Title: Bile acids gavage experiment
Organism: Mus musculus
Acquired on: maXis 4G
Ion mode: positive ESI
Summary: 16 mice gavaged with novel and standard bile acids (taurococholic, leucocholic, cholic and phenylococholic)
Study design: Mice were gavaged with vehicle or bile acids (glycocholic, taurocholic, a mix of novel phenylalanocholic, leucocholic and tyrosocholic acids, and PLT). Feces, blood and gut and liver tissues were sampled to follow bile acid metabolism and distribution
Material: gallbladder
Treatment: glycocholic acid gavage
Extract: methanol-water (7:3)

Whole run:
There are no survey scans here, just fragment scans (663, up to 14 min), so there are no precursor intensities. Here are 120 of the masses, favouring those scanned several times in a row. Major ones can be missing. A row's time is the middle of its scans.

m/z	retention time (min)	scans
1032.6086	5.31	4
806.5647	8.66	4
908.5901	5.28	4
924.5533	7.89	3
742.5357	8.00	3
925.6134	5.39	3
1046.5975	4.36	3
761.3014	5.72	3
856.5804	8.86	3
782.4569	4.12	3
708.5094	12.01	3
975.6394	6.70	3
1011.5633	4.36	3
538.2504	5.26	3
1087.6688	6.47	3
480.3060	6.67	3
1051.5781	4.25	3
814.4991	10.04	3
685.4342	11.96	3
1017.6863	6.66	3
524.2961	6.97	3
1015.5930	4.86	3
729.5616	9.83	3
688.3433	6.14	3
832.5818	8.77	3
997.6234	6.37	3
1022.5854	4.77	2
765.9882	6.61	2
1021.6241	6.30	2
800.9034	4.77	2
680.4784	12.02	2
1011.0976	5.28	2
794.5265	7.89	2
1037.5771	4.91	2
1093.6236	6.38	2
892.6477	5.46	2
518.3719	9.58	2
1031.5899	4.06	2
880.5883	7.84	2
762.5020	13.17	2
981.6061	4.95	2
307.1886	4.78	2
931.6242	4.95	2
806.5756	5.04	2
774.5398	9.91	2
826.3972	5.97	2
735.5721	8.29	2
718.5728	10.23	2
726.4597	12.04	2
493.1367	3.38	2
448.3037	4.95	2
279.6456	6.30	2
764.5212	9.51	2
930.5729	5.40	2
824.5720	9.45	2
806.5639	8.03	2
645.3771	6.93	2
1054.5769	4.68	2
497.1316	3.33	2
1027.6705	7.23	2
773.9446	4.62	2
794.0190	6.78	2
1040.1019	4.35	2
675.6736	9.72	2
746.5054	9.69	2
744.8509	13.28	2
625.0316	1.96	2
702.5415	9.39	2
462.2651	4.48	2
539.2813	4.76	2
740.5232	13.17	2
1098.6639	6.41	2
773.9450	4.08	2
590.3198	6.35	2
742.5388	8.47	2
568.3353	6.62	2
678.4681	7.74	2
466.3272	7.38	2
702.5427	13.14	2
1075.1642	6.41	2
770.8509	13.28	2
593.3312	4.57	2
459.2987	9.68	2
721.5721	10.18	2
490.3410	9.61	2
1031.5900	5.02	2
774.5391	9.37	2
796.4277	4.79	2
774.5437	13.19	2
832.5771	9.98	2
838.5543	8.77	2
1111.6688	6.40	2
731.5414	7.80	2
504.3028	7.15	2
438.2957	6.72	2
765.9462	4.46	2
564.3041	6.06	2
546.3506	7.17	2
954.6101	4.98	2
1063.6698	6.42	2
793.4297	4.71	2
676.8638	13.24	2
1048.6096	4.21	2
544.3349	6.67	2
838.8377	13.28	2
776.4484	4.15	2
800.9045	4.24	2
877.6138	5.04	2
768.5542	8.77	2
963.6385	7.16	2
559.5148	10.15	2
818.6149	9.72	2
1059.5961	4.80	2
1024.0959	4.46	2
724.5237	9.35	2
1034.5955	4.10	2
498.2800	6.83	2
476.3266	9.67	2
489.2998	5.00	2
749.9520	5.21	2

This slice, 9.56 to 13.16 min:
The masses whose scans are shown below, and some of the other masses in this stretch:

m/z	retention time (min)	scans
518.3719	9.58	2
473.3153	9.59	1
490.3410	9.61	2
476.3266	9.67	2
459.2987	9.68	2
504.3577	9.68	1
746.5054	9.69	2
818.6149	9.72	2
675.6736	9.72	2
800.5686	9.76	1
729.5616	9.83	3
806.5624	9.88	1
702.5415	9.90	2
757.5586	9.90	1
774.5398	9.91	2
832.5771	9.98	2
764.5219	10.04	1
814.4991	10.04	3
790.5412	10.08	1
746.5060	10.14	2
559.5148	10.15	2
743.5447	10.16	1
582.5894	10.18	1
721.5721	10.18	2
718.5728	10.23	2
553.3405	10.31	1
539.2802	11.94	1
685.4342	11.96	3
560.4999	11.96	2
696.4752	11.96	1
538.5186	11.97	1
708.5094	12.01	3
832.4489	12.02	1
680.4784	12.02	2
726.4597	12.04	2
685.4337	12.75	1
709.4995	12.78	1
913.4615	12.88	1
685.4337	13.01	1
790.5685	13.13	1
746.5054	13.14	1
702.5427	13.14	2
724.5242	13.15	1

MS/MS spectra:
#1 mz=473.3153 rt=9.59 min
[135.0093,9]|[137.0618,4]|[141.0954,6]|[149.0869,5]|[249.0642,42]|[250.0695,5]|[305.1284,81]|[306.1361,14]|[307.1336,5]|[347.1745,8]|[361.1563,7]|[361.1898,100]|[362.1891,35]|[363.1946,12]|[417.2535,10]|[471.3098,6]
Ion C29H46O3P+, likely [M+H]+ of C29H45O3P; structure open. Confidence 0.92.
Annotated peaks:
  m/z 305.1284 C17H22O3P+
  m/z 306.1361 C17H23O3P+•
  m/z 347.1745 C20H28O3P+
  m/z 361.1898 C21H30O3P+
  m/z 417.2535 C25H38O3P+ loss of C4H8
Candidates for C29H45O3P [M+H]+, with the chance of each:
  CC(C)(C)c1ccc(OP(C)(=O)Oc2ccc(C(C)(C)C)cc2C(C)(C)C)c(C(C)(C)C)c1: 0.25
  bis(2,4-ditert-butylphenyl) methyl phosphite, COP(Oc1ccc(C(C)(C)C)cc1C(C)(C)C)Oc1ccc(C(C)(C)C)cc1C(C)(C)C: 0.14
  Cc1cc(C(C)(C)C)c(OP(O)Oc2ccc(C(C)(C)C)cc2C(C)(C)C)c(C(C)(C)C)c1: 0.11
  none of these: 0.50

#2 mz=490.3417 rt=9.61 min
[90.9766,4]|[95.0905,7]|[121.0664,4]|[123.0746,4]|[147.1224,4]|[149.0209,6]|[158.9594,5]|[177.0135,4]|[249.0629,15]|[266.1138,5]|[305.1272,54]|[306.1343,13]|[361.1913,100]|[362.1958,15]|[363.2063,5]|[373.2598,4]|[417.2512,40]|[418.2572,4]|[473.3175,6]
Comes out with scan 1, and the two masses fit one molecule, C29H45O3P, as [M+H]+ there and [M+NH4]+ here. So this ion is probably C29H49NO3P+.

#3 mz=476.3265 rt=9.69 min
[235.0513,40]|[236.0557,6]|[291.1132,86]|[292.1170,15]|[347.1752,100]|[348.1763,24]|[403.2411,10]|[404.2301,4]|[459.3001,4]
Tentatively bis(2,4-ditert-butylphenyl) hydrogen phosphite, CC(C)(C)c1ccc(OP(O)Oc2ccc(C(C)(C)C)cc2C(C)(C)C)c(C(C)(C)C)c1 (C28H43O3P, [M+NH4]+). Confidence 0.57. Likely class: Benzene and substituted derivatives.
Annotated peaks:
  m/z 235.0513 C12H12O3P+
  m/z 291.1132 C16H20O3P+
  m/z 347.1752 C20H28O3P+
  m/z 459.3001 C28H44O3P+ loss of NH3
Candidates for C28H43O3P [M+NH4]+, with the chance of each:
  bis(2,4-ditert-butylphenyl) hydrogen phosphite, CC(C)(C)c1ccc(OP(O)Oc2ccc(C(C)(C)C)cc2C(C)(C)C)c(C(C)(C)C)c1: 0.57
  none of these: 0.43

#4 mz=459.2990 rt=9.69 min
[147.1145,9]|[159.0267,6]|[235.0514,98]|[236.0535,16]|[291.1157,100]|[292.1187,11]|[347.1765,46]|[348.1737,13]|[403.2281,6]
Elutes with scan 3, and together they fit one molecule, C28H43O3P, as [M+NH4]+ there and [M+H]+ here. The ion is then C28H44O3P+.
Annotated peaks:
  m/z 235.0514 C12H12O3P+
  m/z 347.1765 C20H28O3P+

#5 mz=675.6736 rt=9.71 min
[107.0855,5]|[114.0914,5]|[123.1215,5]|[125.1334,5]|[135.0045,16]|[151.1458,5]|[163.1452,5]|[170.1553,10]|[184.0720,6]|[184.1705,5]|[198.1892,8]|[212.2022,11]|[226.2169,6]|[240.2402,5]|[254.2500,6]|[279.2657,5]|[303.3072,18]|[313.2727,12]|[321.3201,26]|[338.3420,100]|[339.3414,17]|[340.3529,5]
Tentative composition C44H87N2O2+.

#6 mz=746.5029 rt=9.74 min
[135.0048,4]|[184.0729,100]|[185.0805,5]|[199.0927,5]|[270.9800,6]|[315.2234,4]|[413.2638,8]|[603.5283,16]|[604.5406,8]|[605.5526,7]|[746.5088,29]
Tentative composition C41H74NNaO7P+. Another ion of the same compound would help confirm this. Confidence 0.71.
Annotated peaks:
  m/z 135.0048 C5H4NaO3+
  m/z 185.0805 C9H13O4+
  m/z 199.0927 C8H16NaO4+
  m/z 603.5283 C37H72NaO4+
  m/z 604.5406 C40H71NNaO+
  m/z 746.5088 precursor

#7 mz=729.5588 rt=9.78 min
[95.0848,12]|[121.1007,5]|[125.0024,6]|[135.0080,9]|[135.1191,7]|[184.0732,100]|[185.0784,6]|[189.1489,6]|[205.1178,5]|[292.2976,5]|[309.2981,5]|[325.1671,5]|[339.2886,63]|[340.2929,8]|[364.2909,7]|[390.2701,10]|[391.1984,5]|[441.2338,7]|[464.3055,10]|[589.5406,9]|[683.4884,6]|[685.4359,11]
Small ions: 121.1007 C9H13+, 95.0848 C7H11+. Formula: undetermined. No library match.

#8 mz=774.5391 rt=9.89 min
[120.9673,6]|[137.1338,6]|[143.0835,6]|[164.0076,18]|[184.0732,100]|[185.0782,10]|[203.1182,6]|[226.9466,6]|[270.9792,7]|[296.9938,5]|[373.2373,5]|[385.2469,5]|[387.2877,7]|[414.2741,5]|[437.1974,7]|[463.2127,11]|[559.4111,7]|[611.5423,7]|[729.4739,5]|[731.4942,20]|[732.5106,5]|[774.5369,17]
Tentative composition C45H77NO7P+. Confidence 0.76.
Annotated peaks:
  m/z 120.9673 C2H2O4P+
  m/z 373.2373 C23H33O4+
  m/z 387.2877 C25H39O3+
  m/z 414.2741 C22H41NO4P+
  m/z 463.2127 C24H34NO6P+•
  m/z 559.4111 C31H60O6P+
  m/z 774.5369 precursor

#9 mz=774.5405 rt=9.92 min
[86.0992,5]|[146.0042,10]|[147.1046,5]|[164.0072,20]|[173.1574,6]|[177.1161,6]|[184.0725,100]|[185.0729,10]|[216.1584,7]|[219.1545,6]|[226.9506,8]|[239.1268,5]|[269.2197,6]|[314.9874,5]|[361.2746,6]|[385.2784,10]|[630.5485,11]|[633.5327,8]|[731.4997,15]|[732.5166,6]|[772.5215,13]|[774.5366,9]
Tentative composition C45H77NO7P+. Confidence 0.80.
Annotated peaks:
  m/z 216.1584 C11H22NO3+
  m/z 239.1268 C13H19O4+
  m/z 633.5327 C40H74O3P+
  m/z 731.4997 C43H72O7P+ loss of C2H5N
  m/z 774.5366 precursor

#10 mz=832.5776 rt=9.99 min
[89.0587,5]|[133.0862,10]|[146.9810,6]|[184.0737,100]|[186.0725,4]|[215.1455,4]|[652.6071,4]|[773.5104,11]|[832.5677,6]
Tentative composition C48H83NO8P+. Confidence 0.59.
Annotated peaks:
  m/z 773.5104 C45H74O8P+ loss of C3H9N

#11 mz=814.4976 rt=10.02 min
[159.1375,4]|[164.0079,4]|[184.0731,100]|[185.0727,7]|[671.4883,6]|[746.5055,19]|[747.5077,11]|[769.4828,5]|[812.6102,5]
Tentative composition C46H73NO9P+. Confidence 0.52.
Annotated peaks:
  m/z 159.1375 C9H19O2+

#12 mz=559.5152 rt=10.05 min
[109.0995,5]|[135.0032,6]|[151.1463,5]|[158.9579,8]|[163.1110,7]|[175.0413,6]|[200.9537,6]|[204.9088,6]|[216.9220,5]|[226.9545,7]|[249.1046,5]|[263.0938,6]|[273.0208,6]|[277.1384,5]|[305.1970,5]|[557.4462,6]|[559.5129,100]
Tentative composition C34H68N2NaO2+. Another ion of the same compound would help confirm this.

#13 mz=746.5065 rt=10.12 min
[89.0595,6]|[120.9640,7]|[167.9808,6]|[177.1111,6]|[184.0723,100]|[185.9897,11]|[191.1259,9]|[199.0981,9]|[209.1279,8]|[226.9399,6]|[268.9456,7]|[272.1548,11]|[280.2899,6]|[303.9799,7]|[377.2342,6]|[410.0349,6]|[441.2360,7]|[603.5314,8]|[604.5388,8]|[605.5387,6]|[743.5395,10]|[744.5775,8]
Tentative composition C43H73NO7P+. This scan alone may not settle the call. Confidence 0.51.
Annotated peaks:
  m/z 603.5314 C39H71O4+

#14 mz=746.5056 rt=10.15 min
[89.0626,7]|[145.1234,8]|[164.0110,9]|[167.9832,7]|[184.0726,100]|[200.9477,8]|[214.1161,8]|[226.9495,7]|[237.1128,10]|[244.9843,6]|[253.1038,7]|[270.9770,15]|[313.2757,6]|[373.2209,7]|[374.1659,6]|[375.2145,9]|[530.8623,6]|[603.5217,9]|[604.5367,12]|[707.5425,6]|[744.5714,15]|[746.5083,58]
The ion is best explained as C43H73NO7P+.
Annotated peaks:
  m/z 164.0110 C4H7NO4P+
  m/z 244.9843 C8H6O7P+
  m/z 746.5083 precursor

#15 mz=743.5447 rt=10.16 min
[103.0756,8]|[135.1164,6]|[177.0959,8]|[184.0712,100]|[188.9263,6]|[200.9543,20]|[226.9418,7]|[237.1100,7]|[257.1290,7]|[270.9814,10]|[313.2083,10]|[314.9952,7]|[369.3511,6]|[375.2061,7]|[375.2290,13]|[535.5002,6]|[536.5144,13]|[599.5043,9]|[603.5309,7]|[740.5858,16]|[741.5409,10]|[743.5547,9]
Small ions: 135.1164 C10H15+, 103.0756 C5H11O2+. Formula: undetermined. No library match.

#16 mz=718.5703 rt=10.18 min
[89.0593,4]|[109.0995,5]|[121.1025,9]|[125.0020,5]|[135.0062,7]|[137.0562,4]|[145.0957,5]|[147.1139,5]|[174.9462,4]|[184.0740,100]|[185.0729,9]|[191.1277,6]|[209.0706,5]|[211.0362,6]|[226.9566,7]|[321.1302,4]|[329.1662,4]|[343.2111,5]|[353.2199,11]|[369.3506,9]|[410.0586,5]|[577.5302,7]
[M+H]+ of PC O-32:1, C40H80NO7P (rule-based lipid annotation).
Annotated peaks:
  m/z 191.1277 C9H19O4+
  m/z 211.0362 C6H12O6P+
  m/z 369.3506 C27H45+
  m/z 577.5302 C34H74O4P+

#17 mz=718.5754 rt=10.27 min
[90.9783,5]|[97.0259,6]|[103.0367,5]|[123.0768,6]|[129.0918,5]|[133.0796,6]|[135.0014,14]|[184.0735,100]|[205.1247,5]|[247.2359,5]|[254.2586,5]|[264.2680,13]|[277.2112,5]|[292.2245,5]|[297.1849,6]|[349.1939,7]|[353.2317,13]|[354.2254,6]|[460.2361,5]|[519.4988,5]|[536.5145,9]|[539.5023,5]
A weak lead: PC O-32:1, C40H80NO7P, [M+H]+. This scan alone may not settle the call. Confidence 0.65.
Annotated peaks:
  m/z 264.2680 C18H34N+
  m/z 297.1849 C20H25O2+
  m/z 539.5023 C34H67O4+

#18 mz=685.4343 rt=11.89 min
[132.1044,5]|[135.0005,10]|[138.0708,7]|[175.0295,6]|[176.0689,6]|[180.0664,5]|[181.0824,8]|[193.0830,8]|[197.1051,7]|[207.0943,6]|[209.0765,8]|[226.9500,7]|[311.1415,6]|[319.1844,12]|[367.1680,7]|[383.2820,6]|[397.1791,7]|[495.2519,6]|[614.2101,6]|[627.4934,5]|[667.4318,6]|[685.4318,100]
Tentative composition C42H63NaO4P+. Another ion of the same compound would help confirm this.

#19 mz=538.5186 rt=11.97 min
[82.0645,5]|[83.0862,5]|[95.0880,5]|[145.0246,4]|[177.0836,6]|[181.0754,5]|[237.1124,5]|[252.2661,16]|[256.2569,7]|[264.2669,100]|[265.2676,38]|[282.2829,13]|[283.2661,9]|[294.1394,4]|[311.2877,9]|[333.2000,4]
A weak lead: Cer 34:1;O2, C34H67NO3, [M+H]+. This scan alone may not settle the call. Confidence 0.54.
Annotated peaks:
  m/z 82.0645 C5H8N+
  m/z 83.0862 C6H11+
  m/z 264.2669 C18H34N+

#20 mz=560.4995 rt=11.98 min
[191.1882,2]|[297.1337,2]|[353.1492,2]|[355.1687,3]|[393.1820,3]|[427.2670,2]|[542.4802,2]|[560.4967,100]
Appears at about the same time as scan 19, and together they fit one molecule, C34H67NO3, as [M+H]+ there and [M+Na]+ here. So this ion is probably C34H67NNaO3+.

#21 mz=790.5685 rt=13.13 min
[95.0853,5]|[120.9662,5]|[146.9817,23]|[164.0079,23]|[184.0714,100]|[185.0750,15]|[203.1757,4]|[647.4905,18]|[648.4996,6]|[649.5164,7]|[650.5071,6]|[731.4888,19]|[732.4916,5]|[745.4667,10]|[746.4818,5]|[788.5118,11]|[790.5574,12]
Tentative composition C46H81NO7P+.

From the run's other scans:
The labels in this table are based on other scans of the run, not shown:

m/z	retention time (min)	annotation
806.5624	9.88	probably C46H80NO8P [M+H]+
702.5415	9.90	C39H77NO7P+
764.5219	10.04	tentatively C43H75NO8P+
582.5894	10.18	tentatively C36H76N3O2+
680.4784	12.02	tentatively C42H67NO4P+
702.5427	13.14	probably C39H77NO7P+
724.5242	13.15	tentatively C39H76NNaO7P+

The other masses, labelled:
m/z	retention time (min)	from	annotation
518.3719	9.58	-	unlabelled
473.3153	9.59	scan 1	probably C29H45O3P [M+H]+
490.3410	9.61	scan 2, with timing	probably [M+NH4]+ of the molecule that gives 473.3153 (C29H45O3P)
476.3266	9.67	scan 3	tentatively bis(2,4-ditert-butylphenyl) hydrogen phosphite, C28H43O3P [M+NH4]+, usually a lab contaminant
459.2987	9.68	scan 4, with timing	probably [M+H]+ of the molecule that gives 476.3266 (C28H43O3P), usually a lab contaminant
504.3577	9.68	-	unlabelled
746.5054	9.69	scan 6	tentatively C41H74NNaO7P+
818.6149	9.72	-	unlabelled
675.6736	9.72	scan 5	tentatively C44H87N2O2+
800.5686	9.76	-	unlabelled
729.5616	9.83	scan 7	unlabelled
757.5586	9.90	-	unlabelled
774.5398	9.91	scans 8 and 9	tentatively C45H77NO7P+
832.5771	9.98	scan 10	tentatively C48H83NO8P+
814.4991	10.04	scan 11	tentatively C46H73NO9P+
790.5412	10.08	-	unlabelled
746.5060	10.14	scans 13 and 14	tentatively C43H73NO7P+
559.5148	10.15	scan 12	tentatively C34H68N2NaO2+
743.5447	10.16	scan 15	unlabelled
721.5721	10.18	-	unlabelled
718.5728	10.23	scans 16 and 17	PC O-32:1, C40H80NO7P [M+H]+
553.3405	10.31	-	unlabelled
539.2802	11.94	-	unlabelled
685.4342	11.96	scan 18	tentatively C42H63NaO4P+
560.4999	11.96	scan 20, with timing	probably [M+Na]+ of the molecule that gives 538.5186 (tentatively Cer 34:1;O2)
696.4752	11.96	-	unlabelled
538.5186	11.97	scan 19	tentatively Cer 34:1;O2, C34H67NO3 [M+H]+
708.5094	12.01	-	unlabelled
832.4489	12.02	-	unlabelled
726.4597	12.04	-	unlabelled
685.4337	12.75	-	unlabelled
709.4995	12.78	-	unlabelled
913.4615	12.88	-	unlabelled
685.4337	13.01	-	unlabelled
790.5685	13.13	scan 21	tentatively C46H81NO7P+
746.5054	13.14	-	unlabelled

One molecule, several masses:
- At 9.59 min, 2 masses probably come from one molecule, C29H45O3P: 473.3153 [M+H]+ and 490.3410 [M+NH4]+.
- At 9.67 min, 2 masses probably come from one molecule, tentatively bis(2,4-ditert-butylphenyl) hydrogen phosphite (C28H43O3P), usually a lab contaminant: 476.3266 [M+NH4]+ and 459.2987 [M+H]+.
- At 11.97 min, 2 masses probably come from one molecule, tentatively Cer 34:1;O2 (C34H67NO3): 538.5186 [M+H]+ and 560.4999 [M+Na]+.